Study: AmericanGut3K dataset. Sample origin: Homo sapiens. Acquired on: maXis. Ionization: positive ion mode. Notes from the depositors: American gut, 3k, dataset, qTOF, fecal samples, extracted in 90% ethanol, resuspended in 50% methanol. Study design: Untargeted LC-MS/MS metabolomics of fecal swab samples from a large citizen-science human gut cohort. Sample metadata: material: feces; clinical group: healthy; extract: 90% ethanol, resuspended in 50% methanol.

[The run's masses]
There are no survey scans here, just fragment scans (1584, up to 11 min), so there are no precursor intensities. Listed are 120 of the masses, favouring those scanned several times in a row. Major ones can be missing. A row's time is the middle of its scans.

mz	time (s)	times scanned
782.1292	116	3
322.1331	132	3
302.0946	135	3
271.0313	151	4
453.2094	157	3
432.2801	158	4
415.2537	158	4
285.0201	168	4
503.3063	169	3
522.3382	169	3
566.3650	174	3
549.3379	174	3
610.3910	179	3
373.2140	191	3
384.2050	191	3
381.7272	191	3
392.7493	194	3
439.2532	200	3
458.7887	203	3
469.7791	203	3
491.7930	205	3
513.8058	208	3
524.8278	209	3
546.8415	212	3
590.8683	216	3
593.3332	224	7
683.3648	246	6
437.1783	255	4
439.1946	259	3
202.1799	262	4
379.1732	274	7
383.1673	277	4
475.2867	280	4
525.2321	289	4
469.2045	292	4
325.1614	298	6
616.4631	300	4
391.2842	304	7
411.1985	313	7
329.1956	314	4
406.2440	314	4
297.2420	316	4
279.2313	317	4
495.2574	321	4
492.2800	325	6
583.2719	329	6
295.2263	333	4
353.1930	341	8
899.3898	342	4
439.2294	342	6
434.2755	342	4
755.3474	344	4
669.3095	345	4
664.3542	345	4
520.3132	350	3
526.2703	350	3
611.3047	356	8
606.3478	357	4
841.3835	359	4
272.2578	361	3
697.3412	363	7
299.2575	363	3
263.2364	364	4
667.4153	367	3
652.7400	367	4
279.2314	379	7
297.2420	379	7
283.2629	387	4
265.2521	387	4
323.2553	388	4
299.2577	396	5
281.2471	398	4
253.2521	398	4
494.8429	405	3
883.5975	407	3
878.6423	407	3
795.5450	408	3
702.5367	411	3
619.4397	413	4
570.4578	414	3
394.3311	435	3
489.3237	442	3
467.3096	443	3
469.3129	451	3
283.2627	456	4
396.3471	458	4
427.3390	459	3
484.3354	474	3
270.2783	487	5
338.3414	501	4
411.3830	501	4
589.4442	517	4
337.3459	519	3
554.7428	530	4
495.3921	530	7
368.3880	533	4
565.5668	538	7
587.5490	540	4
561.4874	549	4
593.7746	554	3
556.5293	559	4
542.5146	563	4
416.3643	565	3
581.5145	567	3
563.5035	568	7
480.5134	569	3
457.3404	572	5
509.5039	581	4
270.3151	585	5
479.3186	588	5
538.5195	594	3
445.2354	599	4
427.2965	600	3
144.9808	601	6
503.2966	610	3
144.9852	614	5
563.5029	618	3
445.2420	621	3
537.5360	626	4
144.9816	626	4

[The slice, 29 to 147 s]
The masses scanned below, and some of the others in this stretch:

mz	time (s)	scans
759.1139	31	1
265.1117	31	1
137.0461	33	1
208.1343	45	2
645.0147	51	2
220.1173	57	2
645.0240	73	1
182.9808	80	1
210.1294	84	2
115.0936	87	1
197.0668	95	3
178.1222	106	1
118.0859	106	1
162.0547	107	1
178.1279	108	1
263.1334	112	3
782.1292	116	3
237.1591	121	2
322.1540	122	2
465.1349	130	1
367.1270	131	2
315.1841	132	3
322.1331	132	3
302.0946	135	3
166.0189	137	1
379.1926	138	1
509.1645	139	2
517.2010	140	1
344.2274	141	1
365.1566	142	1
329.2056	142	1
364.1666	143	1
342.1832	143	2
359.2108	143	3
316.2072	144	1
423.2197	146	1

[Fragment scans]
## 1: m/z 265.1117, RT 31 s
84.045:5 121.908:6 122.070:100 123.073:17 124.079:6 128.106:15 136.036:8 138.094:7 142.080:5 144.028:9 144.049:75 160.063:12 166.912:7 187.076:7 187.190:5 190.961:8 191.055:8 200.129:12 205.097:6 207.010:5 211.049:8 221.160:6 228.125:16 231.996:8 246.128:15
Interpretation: Ion formula C12H17N4OS+; adduct and structure open. Estimated probability 0.97. Class: Diazines.
Fragment ions: m/z 84.045 C4H6NO+ loss of C8H11N3S; m/z 122.070 C6H8N3+ loss of C6H9NOS; m/z 144.049 C6H10NOS+ loss of C6H7N3; m/z 160.063 C9H8N2O+•

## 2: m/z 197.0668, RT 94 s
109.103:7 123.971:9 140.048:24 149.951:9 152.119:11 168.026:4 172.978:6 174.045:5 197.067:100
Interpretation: Ion formula C7H9N4O3+; adduct and structure open. This scan alone may not settle the call.

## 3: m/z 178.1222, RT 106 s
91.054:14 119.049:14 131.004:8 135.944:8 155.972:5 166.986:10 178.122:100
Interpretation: Ion formula C11H16NO+; adduct and structure open.

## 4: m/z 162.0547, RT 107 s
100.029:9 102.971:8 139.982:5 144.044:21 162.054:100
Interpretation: C9H8NO2+; most likely C9H7NO2 as [M+H]+. No structure assigned. Estimated probability 0.98.
Fragment ions: m/z 144.044 C9H6NO+ loss of H2O; m/z 162.054 precursor

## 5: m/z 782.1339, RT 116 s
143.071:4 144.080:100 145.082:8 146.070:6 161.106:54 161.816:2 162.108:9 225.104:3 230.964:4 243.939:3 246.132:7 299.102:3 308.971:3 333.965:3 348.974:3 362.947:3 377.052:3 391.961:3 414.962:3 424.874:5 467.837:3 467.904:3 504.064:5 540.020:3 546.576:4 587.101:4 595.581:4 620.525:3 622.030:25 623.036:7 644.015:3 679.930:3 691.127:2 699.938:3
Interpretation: Fragments with one fitting formula: 161.106 C10H13N2+, 144.080 C10H10N+.

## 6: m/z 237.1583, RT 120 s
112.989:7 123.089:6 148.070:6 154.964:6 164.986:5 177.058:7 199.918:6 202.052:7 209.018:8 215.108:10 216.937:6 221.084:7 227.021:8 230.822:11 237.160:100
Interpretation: Ion formula probably C13H21N2O2+. This scan alone may not settle the call.

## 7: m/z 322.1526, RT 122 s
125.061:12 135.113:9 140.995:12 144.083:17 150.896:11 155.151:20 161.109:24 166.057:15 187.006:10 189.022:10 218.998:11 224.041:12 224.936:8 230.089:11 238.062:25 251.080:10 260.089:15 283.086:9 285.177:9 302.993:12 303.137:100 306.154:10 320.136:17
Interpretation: Ion formula probably C19H20N3O2+. This scan alone may not settle the call.

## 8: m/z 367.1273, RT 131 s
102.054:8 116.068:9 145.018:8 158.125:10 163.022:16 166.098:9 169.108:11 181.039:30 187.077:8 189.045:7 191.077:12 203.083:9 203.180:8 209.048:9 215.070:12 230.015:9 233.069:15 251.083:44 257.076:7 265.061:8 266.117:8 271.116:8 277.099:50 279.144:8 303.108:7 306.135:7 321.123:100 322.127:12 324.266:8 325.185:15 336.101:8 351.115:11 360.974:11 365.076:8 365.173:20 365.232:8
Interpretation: Ion formula probably C20H19N2O5+. This scan alone may not settle the call.

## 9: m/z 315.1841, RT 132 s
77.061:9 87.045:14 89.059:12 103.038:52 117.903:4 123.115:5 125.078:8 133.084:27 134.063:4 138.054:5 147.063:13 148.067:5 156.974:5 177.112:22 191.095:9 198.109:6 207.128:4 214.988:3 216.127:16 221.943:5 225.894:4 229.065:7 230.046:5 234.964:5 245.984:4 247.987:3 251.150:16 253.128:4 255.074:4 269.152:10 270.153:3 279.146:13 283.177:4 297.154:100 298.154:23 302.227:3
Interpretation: Likely magnesium adduct ion: MgC15H31O3S+. Estimated probability 0.50.

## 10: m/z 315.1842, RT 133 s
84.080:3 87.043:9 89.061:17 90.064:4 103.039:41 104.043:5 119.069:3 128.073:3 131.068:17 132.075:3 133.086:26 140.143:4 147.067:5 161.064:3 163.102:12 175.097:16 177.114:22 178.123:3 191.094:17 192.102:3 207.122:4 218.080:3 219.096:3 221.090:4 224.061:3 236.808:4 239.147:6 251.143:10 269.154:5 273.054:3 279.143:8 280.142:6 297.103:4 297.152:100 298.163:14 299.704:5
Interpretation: Likely magnesium adduct ion: MgC15H31O3S+. Estimated probability 0.50.

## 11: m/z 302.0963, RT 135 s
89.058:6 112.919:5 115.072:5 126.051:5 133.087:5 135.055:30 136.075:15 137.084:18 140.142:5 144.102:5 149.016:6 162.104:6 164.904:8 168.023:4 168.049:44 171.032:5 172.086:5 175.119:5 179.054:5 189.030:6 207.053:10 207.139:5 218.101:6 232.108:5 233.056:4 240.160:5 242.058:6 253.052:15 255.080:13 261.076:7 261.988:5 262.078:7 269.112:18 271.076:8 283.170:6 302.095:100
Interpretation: Ion formula probably C15H16N3O2S+. This scan alone may not settle the call.

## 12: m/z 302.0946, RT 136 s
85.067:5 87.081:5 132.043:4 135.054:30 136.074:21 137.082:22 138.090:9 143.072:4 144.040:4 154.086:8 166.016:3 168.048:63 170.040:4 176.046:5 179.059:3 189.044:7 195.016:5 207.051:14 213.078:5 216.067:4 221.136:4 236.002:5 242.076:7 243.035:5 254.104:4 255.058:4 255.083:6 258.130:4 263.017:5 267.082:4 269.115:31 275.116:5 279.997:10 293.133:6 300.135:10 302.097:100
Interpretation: Ion formula probably C15H16N3O2S+.

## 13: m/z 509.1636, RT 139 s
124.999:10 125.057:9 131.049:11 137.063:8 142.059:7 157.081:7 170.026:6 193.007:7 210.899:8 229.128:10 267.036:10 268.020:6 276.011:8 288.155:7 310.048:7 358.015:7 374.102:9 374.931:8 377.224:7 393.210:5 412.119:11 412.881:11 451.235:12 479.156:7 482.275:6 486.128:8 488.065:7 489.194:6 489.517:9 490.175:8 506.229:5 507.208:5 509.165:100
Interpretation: Ion formula probably C22H30NaO12+. This scan alone may not settle the call.

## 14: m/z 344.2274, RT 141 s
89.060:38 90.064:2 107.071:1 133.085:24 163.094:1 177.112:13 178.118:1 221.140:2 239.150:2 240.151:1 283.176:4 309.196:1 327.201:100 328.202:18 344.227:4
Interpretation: Best structure, with high confidence: heptaethylene glycol, OCCOCCOCCOCCOCCOCCOCCO (C14H30O8, [M+NH4]+). Estimated probability 0.93. Class: Organooxygen compounds.
Fragment ions: m/z 89.060 C4H9O2+; m/z 133.085 C6H13O3+; m/z 177.112 C8H17O4+; m/z 327.201 C14H31O8+ loss of NH3; m/z 344.227 precursor
Ranked candidates for C14H30O8 [M+NH4]+: 0.93 heptaethylene glycol, OCCOCCOCCOCCOCCOCCOCCO; 0.07 something else

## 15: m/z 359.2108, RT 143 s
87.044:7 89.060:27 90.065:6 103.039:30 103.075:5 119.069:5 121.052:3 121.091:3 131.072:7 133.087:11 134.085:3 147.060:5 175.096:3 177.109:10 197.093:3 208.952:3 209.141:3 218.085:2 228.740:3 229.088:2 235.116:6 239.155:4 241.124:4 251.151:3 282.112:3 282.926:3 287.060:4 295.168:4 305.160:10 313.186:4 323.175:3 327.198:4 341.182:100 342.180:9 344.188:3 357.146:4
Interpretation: Likely magnesium adduct ion: MgC17H35O4S+. Estimated probability 0.81.

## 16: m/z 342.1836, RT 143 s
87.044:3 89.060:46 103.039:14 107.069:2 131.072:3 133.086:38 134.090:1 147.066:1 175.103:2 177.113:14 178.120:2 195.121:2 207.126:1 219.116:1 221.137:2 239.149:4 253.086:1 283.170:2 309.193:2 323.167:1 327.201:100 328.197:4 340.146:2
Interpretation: Likely magnesium adduct ion: MgC18H28N3S+. Estimated probability 0.64.

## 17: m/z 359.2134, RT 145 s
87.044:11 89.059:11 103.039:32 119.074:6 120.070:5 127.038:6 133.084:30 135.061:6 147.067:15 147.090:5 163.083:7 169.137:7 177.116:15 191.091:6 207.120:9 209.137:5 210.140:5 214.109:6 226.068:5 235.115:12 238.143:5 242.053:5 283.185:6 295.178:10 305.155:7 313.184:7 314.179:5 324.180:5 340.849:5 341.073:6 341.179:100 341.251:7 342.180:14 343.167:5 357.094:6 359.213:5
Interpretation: Fragments with one fitting formula: 103.039 C4H7O3+, 89.059 C4H9O2+, 87.044 C4H7O2+.

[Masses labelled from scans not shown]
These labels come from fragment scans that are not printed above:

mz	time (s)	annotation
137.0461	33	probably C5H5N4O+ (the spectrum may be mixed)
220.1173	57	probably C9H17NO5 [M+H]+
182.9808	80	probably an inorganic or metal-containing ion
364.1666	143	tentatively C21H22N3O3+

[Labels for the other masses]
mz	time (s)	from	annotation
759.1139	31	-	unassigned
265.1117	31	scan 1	C12H17N4OS+
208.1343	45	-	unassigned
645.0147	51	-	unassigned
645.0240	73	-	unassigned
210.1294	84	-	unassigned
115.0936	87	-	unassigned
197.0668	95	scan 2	probably C7H9N4O3+
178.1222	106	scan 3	probably C11H16NO+
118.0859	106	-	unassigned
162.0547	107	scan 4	probably C9H7NO2 [M+H]+
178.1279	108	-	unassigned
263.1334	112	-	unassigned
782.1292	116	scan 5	unassigned
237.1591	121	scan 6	tentatively C13H21N2O2+
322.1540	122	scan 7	tentatively C19H20N3O2+
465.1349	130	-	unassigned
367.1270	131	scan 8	tentatively C20H19N2O5+
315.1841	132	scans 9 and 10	probably a magnesium adduct ion, in a PEG-type series, so probably a contaminant
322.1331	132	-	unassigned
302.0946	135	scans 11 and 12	tentatively C15H16N3O2S+
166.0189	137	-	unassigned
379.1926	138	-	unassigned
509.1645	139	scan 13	tentatively C22H30NaO12+
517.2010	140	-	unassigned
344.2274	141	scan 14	heptaethylene glycol, C14H30O8 [M+NH4]+, usually a lab contaminant
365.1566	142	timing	probably [M+K]+ of the molecule that gives 344.2274 (heptaethylene glycol), usually a lab contaminant
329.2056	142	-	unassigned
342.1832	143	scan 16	probably a magnesium adduct ion
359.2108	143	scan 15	probably a magnesium adduct ion, in a PEG-type series, so probably a contaminant
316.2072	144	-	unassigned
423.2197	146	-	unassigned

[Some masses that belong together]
- At 141 s, 2 masses probably come from one molecule, heptaethylene glycol (C14H30O8), usually a lab contaminant: 344.2274 [M+NH4]+ and 365.1566 [M+K]+.